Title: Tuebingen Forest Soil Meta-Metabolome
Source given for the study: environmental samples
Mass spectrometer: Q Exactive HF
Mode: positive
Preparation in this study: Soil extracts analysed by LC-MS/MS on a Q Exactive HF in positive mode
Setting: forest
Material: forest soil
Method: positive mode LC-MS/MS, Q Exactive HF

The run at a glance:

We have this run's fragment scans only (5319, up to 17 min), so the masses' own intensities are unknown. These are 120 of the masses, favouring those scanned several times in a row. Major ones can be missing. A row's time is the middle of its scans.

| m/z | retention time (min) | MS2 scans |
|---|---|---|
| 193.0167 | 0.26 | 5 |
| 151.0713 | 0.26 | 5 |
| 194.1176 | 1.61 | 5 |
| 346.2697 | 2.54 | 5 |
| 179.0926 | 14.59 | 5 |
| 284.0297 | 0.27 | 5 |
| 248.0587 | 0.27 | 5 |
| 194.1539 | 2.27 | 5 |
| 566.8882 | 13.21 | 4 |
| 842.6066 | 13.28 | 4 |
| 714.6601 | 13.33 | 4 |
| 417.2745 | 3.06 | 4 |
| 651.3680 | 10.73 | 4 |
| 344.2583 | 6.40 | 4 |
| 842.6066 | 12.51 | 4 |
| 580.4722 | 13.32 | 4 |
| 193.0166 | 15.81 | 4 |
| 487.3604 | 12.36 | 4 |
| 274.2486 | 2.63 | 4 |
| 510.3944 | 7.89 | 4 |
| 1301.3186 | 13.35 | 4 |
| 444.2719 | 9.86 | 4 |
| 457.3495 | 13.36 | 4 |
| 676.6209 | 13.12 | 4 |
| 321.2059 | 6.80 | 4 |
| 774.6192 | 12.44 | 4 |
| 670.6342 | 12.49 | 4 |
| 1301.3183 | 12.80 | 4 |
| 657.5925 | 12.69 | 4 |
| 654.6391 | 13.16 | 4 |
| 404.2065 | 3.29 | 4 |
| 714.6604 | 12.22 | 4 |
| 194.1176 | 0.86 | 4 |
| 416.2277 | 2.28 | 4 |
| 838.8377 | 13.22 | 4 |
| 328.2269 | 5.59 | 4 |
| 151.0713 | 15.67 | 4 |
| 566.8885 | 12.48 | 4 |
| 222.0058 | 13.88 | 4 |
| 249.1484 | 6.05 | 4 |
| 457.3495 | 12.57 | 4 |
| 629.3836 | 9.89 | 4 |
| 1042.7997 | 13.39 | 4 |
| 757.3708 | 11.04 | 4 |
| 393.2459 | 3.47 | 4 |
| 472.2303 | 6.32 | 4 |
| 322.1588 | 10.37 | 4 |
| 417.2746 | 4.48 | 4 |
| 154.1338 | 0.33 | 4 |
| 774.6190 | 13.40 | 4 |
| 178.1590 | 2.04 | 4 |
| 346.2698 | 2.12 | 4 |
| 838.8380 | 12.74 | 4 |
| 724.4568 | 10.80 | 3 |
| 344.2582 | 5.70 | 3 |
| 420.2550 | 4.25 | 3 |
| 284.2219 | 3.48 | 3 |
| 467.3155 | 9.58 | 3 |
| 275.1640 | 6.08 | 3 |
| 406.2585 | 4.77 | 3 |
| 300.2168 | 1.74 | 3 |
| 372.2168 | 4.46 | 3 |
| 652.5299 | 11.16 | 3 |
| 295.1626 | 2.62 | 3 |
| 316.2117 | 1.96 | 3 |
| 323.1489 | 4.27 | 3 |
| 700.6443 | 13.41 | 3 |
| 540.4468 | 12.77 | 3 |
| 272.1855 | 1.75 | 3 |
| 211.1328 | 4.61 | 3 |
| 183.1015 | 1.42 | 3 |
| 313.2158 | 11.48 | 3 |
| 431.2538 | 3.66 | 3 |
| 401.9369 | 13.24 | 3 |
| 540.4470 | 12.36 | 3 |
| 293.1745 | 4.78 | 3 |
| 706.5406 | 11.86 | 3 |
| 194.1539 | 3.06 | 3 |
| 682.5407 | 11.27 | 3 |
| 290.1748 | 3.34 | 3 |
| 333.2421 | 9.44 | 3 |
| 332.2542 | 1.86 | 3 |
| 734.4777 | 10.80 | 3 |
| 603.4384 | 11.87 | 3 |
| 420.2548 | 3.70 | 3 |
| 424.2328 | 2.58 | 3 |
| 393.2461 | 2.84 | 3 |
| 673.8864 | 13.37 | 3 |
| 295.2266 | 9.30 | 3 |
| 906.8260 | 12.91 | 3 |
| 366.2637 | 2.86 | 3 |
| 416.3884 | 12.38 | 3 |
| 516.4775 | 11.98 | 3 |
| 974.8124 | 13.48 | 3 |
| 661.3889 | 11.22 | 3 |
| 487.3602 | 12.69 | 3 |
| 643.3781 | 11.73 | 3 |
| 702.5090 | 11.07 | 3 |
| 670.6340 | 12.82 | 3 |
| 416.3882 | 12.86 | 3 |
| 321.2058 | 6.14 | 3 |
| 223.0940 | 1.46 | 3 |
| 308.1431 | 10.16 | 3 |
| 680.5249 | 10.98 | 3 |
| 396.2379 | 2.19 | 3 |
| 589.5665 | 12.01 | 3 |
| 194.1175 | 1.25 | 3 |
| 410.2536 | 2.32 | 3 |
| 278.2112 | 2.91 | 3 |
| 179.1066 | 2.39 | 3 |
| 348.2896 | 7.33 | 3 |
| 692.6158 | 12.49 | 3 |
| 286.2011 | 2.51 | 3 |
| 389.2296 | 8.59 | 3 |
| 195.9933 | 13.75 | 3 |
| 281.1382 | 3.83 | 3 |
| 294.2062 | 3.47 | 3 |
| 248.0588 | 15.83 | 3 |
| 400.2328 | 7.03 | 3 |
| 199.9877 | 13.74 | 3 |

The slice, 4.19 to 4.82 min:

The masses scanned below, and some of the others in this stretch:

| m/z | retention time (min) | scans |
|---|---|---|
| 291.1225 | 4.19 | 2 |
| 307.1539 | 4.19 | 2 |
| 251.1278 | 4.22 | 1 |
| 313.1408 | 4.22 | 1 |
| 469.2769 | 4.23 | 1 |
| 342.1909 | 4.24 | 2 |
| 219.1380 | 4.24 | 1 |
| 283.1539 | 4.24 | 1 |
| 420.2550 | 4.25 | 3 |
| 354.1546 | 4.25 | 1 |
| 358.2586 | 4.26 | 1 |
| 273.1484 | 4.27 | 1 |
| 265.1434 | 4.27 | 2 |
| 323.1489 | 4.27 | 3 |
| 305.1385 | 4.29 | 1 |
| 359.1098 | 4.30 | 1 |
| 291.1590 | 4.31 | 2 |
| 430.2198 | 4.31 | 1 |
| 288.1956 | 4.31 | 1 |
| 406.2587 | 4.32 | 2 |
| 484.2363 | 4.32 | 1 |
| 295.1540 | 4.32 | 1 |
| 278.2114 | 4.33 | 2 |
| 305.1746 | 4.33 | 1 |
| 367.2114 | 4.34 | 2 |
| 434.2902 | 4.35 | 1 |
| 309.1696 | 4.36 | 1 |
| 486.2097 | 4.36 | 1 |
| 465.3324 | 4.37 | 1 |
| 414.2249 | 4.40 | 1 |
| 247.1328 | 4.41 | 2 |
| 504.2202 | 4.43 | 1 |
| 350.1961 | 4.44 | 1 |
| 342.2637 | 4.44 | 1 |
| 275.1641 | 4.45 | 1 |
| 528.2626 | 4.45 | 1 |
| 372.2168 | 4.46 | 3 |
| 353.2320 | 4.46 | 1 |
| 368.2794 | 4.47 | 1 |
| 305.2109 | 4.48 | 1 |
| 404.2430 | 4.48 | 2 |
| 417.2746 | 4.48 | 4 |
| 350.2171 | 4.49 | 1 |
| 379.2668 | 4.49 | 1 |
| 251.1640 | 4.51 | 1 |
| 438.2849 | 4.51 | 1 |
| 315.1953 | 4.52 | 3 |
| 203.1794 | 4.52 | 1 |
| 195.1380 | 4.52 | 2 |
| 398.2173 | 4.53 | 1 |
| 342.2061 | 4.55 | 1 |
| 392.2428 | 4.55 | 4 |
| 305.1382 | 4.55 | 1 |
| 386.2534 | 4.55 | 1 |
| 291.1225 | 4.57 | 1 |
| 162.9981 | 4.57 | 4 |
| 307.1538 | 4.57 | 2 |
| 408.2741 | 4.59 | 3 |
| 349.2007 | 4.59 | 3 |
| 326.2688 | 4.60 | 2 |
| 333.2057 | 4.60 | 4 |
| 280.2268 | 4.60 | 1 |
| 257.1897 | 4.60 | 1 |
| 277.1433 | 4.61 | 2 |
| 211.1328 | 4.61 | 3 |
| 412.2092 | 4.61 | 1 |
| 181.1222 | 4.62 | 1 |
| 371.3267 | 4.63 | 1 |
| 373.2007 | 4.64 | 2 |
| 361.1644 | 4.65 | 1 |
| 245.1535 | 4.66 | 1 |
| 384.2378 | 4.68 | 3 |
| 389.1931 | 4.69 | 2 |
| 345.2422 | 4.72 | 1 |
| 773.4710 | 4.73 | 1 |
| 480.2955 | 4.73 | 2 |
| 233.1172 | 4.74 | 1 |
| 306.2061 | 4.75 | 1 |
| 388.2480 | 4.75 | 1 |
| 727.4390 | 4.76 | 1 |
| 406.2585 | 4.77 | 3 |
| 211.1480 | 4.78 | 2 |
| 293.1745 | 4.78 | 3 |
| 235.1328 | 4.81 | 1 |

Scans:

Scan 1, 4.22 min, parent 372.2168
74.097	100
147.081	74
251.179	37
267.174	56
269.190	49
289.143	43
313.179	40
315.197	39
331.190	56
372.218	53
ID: Ion formula C22H30NO4+; adduct and structure open. Another ion of the same compound would help confirm this.
Peaks:
- 372.218 = precursor
- 315.197 = C20H27O3+ (loss of C2H3NO)
- 289.143 = C17H21O4+ (loss of C5H9N)
- 269.190 = C19H25O+ (loss of C3H5NO3)
- 251.179 = C19H23+ (loss of C3H7NO4)
- 147.081 = C10H11O+
- 74.097 = C4H12N+

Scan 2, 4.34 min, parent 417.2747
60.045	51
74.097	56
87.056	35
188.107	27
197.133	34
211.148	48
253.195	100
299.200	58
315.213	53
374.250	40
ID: Ion formula C24H37N2O4+; adduct and structure open. Another ion of the same compound would help confirm this.
Peaks:
- 253.195 = C19H25+ (loss of C5H12N2O4)
- 211.148 = C16H19+
- 197.133 = C15H17+
- 188.107 = C12H14NO+
- 87.056 = C3H7N2O+
- 74.097 = C4H12N+
- 60.045 = C2H6NO+

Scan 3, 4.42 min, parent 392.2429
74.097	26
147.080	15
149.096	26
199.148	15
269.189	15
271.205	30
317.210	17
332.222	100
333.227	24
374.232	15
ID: Ion formula C22H34NO5+; adduct and structure open.
Peaks:
- 374.232 = C22H32NO4+ (loss of H2O)
- 332.222 = C20H30NO3+ (loss of C2H4O2)
- 271.205 = C19H27O+ (loss of C3H7NO4)
- 269.189 = C19H25O+ (loss of C3H9NO4)
- 199.148 = C15H19+ (loss of C7H15NO5)
- 147.080 = C10H11O+
- 74.097 = C4H12N+

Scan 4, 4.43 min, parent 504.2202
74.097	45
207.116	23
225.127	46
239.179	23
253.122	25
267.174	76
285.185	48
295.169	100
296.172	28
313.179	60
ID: By mass alone: 74.097 C4H12N+. No confident formula. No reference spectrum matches.

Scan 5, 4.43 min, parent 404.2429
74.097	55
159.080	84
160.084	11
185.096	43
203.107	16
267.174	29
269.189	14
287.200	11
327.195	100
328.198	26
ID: Ion formula C23H34NO5+; adduct and structure open.
Peaks:
- 327.195 = C21H27O3+ (loss of C2H7NO2)
- 267.174 = C19H23O+ (loss of C4H11NO4)
- 203.107 = C13H15O2+
- 185.096 = C13H13O+
- 159.080 = C11H11O+

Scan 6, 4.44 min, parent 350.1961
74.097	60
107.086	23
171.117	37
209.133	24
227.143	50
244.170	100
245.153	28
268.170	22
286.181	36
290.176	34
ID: Ion formula C19H28NO5+; adduct and structure open.
Peaks:
- 290.176 = C17H24NO3+ (loss of C2H4O2)
- 286.181 = C18H24NO2+ (loss of CH2O2 + H2O)
- 268.170 = C18H22NO+
- 244.170 = C16H22NO+ (loss of C3H6O4)
- 227.143 = C16H19O+ (loss of C3H9NO4)
- 209.133 = C16H17+
- 171.117 = C13H15+ (loss of C6H13NO5)
- 107.086 = C8H11+
- 74.097 = C4H12N+

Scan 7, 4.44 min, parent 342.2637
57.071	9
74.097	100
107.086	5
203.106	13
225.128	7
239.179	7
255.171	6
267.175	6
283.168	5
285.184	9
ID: Tentative composition C19H36NO4+.
Peaks:
- 239.179 = C18H23+
- 107.086 = C8H11+
- 57.071 = C4H9+

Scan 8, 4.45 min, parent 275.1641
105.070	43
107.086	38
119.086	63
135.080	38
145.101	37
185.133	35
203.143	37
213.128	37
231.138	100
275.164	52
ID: Ion formula C17H23O3+; adduct and structure open.
Peaks:
- 275.164 = precursor
- 231.138 = C15H19O2+ (loss of C2H4O)
- 213.128 = C15H17O+ (loss of C2H6O2)
- 203.143 = C14H19O+ (loss of C3H4O2)
- 185.133 = C14H17+ (loss of C3H6O3)
- 135.080 = C9H11O+ (loss of C8H12O2)
- 119.086 = C9H11+ (loss of C8H12O3)
- 107.086 = C8H11+ (loss of C9H12O3)
- 105.070 = C8H9+ (loss of C9H14O3)

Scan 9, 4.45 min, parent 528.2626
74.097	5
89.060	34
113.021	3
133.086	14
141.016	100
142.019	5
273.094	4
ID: By mass alone: 89.060 C4H9O2+. No confident formula. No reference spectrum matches.

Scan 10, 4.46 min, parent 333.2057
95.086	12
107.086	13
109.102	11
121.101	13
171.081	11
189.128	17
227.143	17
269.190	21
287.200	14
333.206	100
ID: Ion formula C20H29O4+; adduct and structure open.
Peaks:
- 333.206 = precursor
- 269.190 = C19H25O+ (loss of CH2O2 + H2O)
- 227.143 = C16H19O+ (loss of C4H10O3)
- 189.128 = C13H17O+ (loss of C7H12O3)
- 171.081 = C12H11O+ (loss of C8H18O3)
- 109.102 = C8H13+
- 107.086 = C8H11+
- 95.086 = C7H11+

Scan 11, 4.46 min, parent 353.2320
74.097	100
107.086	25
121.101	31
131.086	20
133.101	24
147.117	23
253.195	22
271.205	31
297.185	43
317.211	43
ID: Ion C20H33O5+, likely [M+H]+ of C20H32O5; structure open.
Peaks:
- 317.211 = C20H29O3+ (loss of 2 H2O)
- 253.195 = C19H25+
- 107.086 = C8H11+

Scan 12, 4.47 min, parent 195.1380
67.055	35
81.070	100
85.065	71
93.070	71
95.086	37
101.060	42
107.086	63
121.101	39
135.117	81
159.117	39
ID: Ion formula C12H19O2+; adduct and structure open.
Peaks:
- 107.086 = C8H11+ (loss of C4H8O2)
- 101.060 = C5H9O2+ (loss of C7H10)
- 95.086 = C7H11+ (loss of C5H8O2)
- 93.070 = C7H9+ (loss of C5H10O2)
- 85.065 = C5H9O+ (loss of C7H10O)
- 81.070 = C6H9+ (loss of C6H10O2)
- 67.055 = C5H7+ (loss of C7H12O2)

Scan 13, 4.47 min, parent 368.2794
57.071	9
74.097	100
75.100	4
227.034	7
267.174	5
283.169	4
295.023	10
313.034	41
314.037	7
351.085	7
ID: Ion formula C21H38NO4+; adduct and structure open.
Peaks:
- 74.097 = C4H12N+
- 57.071 = C4H9+

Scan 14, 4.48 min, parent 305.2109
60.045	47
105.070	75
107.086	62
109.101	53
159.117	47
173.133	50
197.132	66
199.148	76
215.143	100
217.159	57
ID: Ion C19H29O3+, likely [M+H]+ of C19H28O3; structure open.
Peaks:
- 217.159 = C15H21O+ (loss of C4H8O2)
- 215.143 = C15H19O+ (loss of C4H10O2)
- 199.148 = C15H19+ (loss of C4H10O3)
- 109.101 = C8H13+ (loss of C11H16O3)
- 107.086 = C8H11+ (loss of C11H18O3)
- 105.070 = C8H9+

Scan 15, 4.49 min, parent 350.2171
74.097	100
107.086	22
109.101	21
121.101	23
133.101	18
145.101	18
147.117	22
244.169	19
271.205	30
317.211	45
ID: Tentative composition C16H32NO7+. This scan alone may not settle the call.
Peaks:
- 109.101 = C8H13+
- 107.086 = C8H11+
- 74.097 = C4H12N+

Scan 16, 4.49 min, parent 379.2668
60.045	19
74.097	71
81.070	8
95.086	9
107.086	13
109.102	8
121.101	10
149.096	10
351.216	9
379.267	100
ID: Tentative composition C22H36NO4+. The selected precursor is its M+1 isotope peak.

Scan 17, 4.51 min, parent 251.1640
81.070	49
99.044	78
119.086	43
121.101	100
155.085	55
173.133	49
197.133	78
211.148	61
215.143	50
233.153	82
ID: Ion C15H23O3+, likely [M+H]+ of C15H22O3; structure open.
Candidates for C15H22O3 [M+H]+, with the chance of each:
- Hydroxyvalerenic Acid, CC(=CC1CCC(C)C2C1=C(C)CC2O)C(=O)O, p=0.15
- not listed, p=0.85
Peaks:
- 233.153 = C15H21O2+ (loss of H2O)
- 215.143 = C15H19O+ (loss of 2 H2O)
- 197.133 = C15H17+ (loss of 3 H2O)
- 155.085 = C12H11+
- 119.086 = C9H11+ (loss of C6H12O3)
- 99.044 = C5H7O2+ (loss of C10H16O)
- 81.070 = C6H9+ (loss of C9H14O3)

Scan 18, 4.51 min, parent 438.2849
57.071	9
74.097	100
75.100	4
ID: Tentative composition C24H40NO6+.
Peaks:
- 74.097 = C4H12N+
- 57.071 = C4H9+

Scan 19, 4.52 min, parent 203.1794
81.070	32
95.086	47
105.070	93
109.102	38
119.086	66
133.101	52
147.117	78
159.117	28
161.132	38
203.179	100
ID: Ion formula C15H23+; adduct and structure open.
Peaks:
- 203.179 = precursor
- 161.132 = C12H17+ (loss of C3H6)
- 119.086 = C9H11+ (loss of C6H12)
- 109.102 = C8H13+ (loss of C7H10)
- 105.070 = C8H9+ (loss of C7H14)
- 95.086 = C7H11+ (loss of C8H12)
- 81.070 = C6H9+ (loss of C9H14)

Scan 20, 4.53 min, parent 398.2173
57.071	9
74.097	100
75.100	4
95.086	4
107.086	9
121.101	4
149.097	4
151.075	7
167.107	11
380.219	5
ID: Ion formula C20H32NO7+; adduct and structure open.
Peaks:
- 167.107 = C10H15O2+
- 151.075 = C9H11O2+
- 107.086 = C8H11+
- 95.086 = C7H11+
- 57.071 = C4H9+

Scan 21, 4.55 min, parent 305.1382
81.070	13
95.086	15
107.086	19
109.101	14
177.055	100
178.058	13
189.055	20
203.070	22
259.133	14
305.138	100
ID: Ion formula C17H21O5+; adduct and structure open.
Peaks:
- 305.138 = precursor
- 259.133 = C16H19O3+ (loss of CH2O2)
- 203.070 = C12H11O3+ (loss of C5H10O2)
- 189.055 = C11H9O3+ (loss of C6H12O2)
- 177.055 = C10H9O3+ (loss of C7H12O2)
- 109.101 = C8H13+ (loss of C9H8O5)
- 107.086 = C8H11+ (loss of C9H10O5)
- 95.086 = C7H11+
- 81.070 = C6H9+

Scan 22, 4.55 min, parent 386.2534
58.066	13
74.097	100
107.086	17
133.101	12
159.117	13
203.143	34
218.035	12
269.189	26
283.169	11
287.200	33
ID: Tentative composition C20H36NO6+.
Peaks:
- 283.169 = C19H23O2+
- 203.143 = C14H19O+
- 107.086 = C8H11+

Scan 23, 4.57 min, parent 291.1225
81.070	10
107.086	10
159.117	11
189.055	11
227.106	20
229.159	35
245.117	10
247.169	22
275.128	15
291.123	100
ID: Tentative composition C16H19O5+.
Peaks:
- 291.123 = precursor
- 245.117 = C15H17O3+ (loss of CH2O2)
- 227.106 = C15H15O2+ (loss of CH2O2 + H2O)
- 189.055 = C11H9O3+ (loss of C5H10O2)
- 107.086 = C8H11+ (loss of C8H8O5)
- 81.070 = C6H9+

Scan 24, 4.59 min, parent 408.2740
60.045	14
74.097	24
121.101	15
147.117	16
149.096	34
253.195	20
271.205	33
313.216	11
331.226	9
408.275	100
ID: Ion formula C23H38NO5+; adduct and structure open.
Peaks:
- 408.275 = precursor
- 271.205 = C19H27O+ (loss of C4H11NO4)

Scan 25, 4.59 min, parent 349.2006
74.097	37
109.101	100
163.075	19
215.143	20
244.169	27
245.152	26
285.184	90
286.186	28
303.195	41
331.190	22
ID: Ion C20H29O5+, likely [M+H]+ of C20H28O5; structure open.
Peaks:
- 331.190 = C20H27O4+ (loss of H2O)
- 303.195 = C19H27O3+ (loss of CH2O2)
- 285.184 = C19H25O2+ (loss of CH2O2 + H2O)
- 215.143 = C15H19O+ (loss of C5H10O4)
- 163.075 = C10H11O2+ (loss of C10H18O3)
- 109.101 = C8H13+

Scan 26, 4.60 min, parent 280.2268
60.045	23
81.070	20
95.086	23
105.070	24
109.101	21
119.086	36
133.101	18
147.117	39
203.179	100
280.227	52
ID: Ion C17H30NO2+, likely [M+H]+ of C17H29NO2; structure open.
Peaks:
- 280.227 = precursor
- 203.179 = C15H23+ (loss of C2H7NO2)
- 119.086 = C9H11+ (loss of C8H19NO2)
- 109.101 = C8H13+ (loss of C9H17NO2)
- 105.070 = C8H9+ (loss of C9H21NO2)
- 95.086 = C7H11+ (loss of C10H19NO2)
- 81.070 = C6H9+ (loss of C11H21NO2)
- 60.045 = C2H6NO+

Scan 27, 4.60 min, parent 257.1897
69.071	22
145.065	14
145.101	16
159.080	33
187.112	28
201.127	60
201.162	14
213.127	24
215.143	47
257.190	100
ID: Ion formula C18H25O+; adduct and structure open.
Peaks:
- 257.190 = precursor
- 215.143 = C15H19O+ (loss of C3H6)
- 213.127 = C15H17O+ (loss of C3H8)
- 201.127 = C14H17O+ (loss of C4H8)
- 187.112 = C13H15O+ (loss of C5H10)
- 159.080 = C11H11O+ (loss of C7H14)
- 145.065 = C10H9O+ (loss of C8H16)
- 69.071 = C5H9+ (loss of C13H16O)

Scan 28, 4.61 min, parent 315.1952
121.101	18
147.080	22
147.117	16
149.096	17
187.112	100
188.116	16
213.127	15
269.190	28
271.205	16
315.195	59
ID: Ion formula C20H27O3+; adduct and structure open. Likely class: Prenol lipids.
Peaks:
- 315.195 = precursor
- 269.190 = C19H25O+ (loss of CH2O2)
- 213.127 = C15H17O+ (loss of C5H10O2)
- 187.112 = C13H15O+ (loss of C7H12O2)
- 147.080 = C10H11O+ (loss of C10H16O2)

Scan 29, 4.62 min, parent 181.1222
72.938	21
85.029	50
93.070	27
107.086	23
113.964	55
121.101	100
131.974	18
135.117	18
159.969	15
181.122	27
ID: Ion C11H17O2+, likely [M+H]+ of C11H16O2; structure open.
Peaks:
- 181.122 = precursor
- 107.086 = C8H11+ (loss of C3H6O2)
- 93.070 = C7H9+ (loss of C4H8O2)
- 85.029 = C4H5O2+ (loss of C7H12)

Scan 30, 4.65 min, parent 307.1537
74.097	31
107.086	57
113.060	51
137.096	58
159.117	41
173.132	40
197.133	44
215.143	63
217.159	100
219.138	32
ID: Ion C17H23O5+, likely [M+H]+ of C17H22O5; structure open.
Candidates for C17H22O5 [M+H]+, with the chance of each:
- Tenulin, CC1CC2OC(=O)C3(C)C2C(OC3(C)O)C2(C)C(=O)C=CC12, p=0.34
- CC1CCC23C4C(=O)OC2(C1)OC1OC(=O)C4C1(C)C3(C)C, p=0.08
- not listed, p=0.58
Peaks:
- 219.138 = C14H19O2+ (loss of C3H4O3)
- 217.159 = C15H21O+ (loss of C2H2O4)
- 215.143 = C15H19O+ (loss of C2H4O4)
- 197.133 = C15H17+ (loss of C2H6O5)
- 137.096 = C9H13O+ (loss of C8H10O4)
- 113.060 = C6H9O2+ (loss of C11H14O3)
- 107.086 = C8H11+

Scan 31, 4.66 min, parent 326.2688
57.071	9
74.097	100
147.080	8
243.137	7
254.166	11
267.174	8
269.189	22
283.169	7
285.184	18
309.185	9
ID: Ion formula C19H36NO3+; adduct and structure open.
Peaks:
- 147.080 = C10H11O+
- 74.097 = C4H12N+
- 57.071 = C4H9+

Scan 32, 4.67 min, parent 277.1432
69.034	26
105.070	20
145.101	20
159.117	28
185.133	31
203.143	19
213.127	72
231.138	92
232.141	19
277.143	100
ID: Ion formula C16H21O4+; adduct and structure open.
Peaks:
- 277.143 = precursor
- 231.138 = C15H19O2+ (loss of CH2O2)
- 213.127 = C15H17O+ (loss of CH2O2 + H2O)
- 203.143 = C14H19O+ (loss of C2H2O3)
- 185.133 = C14H17+ (loss of C2H4O4)
- 105.070 = C8H9+ (loss of C8H12O4)
- 69.034 = C4H5O+

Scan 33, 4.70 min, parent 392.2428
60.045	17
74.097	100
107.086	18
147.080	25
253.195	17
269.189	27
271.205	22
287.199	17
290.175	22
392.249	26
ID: Ion formula C22H34NO5+; adduct and structure open.
Peaks:
- 290.175 = C17H24NO3+ (loss of C5H10O2)
- 253.195 = C19H25+ (loss of C3H9NO5)
- 147.080 = C10H11O+
- 107.086 = C8H11+
- 74.097 = C4H12N+
- 60.045 = C2H6NO+

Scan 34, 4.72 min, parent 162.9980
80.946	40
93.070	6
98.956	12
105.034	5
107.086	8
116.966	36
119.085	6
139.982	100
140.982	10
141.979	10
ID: Likely inorganic or metal-containing ion. This scan alone may not settle the call.

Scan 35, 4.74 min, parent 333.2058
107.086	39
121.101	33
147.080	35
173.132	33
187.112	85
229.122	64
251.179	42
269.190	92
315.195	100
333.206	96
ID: Ion C20H29O4+, likely [M+H]+ of C20H28O4; structure open.
Candidates for C20H28O4 [M+H]+, with the chance of each:
- CC(C)(O)c1ccc2c(c1)C(O)CC1C(C)(C(=O)O)CCCC21C, p=0.49
- C=C1C(=O)C23CCC4C(C)(C(=O)O)CCCC4(C)C2C(O)CC1C3, p=0.14
- C=CC1(C)CCC2=C(C(=O)CC3C(C)(C(=O)O)CCCC23C)C1O, p=0.09
- C=C1C(=O)C23CCC4C(C)(C(=O)O)CCCC4(C)C2CCC1(O)C3, p=0.05
- not listed, p=0.23
Peaks:
- 333.206 = precursor
- 315.195 = C20H27O3+ (loss of H2O)
- 269.190 = C19H25O+ (loss of CH2O2 + H2O)
- 251.179 = C19H23+
- 229.122 = C15H17O2+ (loss of C5H12O2)
- 187.112 = C13H15O+ (loss of C7H14O3)
- 147.080 = C10H11O+ (loss of C10H18O3)
- 107.086 = C8H11+

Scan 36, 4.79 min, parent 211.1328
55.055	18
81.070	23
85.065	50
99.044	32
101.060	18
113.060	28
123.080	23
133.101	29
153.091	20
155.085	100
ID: Ion formula C12H19O3+; adduct and structure open.
Peaks:
- 153.091 = C9H13O2+ (loss of C3H6O)
- 123.080 = C8H11O+ (loss of C4H8O2)
- 113.060 = C6H9O2+ (loss of C6H10O)
- 101.060 = C5H9O2+ (loss of C7H10O)
- 99.044 = C5H7O2+ (loss of C7H12O)
- 85.065 = C5H9O+ (loss of C7H10O2)
- 81.070 = C6H9+ (loss of C6H10O3)
- 55.055 = C4H7+ (loss of C8H12O3)

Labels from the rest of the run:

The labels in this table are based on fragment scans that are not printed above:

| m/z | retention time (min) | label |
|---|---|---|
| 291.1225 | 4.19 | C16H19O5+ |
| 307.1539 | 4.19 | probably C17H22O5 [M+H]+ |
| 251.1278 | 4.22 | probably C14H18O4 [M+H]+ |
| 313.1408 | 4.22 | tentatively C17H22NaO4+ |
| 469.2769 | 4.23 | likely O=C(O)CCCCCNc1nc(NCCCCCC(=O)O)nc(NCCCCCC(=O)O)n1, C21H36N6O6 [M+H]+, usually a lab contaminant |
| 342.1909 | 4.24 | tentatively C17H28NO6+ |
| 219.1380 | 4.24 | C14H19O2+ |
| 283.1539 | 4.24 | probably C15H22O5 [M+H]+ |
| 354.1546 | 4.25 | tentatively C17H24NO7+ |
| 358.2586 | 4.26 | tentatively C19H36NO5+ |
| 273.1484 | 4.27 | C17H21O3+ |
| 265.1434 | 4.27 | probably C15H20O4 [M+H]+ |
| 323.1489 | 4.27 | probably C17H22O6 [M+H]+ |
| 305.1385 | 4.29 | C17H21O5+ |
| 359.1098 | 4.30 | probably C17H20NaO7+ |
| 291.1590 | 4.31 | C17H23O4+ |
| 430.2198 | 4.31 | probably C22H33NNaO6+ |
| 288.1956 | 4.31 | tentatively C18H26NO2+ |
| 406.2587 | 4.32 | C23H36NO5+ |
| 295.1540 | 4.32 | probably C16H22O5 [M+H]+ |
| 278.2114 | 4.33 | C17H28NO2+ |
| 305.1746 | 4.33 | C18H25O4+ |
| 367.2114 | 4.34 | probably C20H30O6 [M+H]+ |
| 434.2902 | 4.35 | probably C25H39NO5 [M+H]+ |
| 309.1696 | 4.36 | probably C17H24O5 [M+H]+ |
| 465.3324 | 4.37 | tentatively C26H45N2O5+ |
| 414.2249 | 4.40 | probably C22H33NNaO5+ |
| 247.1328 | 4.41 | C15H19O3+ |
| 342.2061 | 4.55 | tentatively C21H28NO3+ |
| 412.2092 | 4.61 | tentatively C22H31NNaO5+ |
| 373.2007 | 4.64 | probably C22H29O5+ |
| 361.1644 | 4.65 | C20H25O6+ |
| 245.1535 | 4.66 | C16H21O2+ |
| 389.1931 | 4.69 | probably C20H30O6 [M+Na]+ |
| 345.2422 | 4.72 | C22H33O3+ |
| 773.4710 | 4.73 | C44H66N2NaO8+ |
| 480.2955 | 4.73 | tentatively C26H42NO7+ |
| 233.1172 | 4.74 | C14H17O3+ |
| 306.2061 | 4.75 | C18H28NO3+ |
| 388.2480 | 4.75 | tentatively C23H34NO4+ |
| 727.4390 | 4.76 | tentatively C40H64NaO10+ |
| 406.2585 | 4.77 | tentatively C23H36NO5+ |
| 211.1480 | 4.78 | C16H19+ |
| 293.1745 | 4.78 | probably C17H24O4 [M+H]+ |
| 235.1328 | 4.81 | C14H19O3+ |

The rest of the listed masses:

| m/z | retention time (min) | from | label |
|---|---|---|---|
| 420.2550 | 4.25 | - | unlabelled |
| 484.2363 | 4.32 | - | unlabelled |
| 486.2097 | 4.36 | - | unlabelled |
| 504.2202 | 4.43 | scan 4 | unlabelled |
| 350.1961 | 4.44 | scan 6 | C19H28NO5+ |
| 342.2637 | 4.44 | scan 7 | tentatively C19H36NO4+ |
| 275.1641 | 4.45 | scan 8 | C17H23O3+ |
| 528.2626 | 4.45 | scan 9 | unlabelled |
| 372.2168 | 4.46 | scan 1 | probably C22H30NO4+ |
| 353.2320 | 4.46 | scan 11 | probably C20H32O5 [M+H]+ |
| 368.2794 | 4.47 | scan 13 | C21H38NO4+ |
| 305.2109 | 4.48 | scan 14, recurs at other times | probably C19H28O3 [M+H]+ (perhaps background, or a peak's tail) |
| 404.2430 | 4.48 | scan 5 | C23H34NO5+ |
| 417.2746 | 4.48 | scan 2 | probably C24H37N2O4+ |
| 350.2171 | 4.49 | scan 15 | tentatively C16H32NO7+ |
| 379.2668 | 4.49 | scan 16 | perhaps an isotope peak of C22H36NO4+ |
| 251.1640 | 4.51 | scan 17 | probably C15H22O3 [M+H]+ |
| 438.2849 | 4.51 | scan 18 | tentatively C24H40NO6+ |
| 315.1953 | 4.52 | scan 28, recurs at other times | C20H27O3+ (perhaps background, or a peak's tail) |
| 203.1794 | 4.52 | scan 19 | C15H23+ |
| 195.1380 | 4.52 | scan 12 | C12H19O2+ |
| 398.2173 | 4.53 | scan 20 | C20H32NO7+ |
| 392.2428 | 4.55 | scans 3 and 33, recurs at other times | C22H34NO5+ (perhaps background, or a peak's tail) |
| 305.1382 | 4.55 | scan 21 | C17H21O5+ |
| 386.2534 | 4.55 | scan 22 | tentatively C20H36NO6+ |
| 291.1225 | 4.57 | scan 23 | tentatively C16H19O5+ |
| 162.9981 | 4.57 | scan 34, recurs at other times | probably an inorganic or metal-containing ion (perhaps background, or a peak's tail) |
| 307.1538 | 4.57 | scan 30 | probably C17H22O5 [M+H]+ |
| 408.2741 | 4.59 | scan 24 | C23H38NO5+ |
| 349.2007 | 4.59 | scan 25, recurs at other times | probably C20H28O5 [M+H]+ (perhaps background, or a peak's tail) |
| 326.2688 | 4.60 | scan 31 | C19H36NO3+ |
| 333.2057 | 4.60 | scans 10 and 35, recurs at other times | probably C20H28O4 [M+H]+ (perhaps background, or a peak's tail) |
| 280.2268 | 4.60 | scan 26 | probably C17H29NO2 [M+H]+ |
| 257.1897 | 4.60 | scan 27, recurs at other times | C18H25O+ (perhaps background, or a peak's tail) |
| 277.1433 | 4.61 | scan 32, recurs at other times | C16H21O4+ (perhaps background, or a peak's tail) |
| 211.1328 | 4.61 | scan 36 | C12H19O3+ |
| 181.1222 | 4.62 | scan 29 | probably C11H16O2 [M+H]+ |
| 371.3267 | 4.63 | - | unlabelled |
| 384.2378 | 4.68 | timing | probably [M+NH4]+ of the molecule that gives 389.1931 (C20H30O6) |

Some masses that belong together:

- At 4.69 min, 2 masses probably come from one molecule, C20H30O6: 389.1931 [M+Na]+ and 384.2378 [M+NH4]+.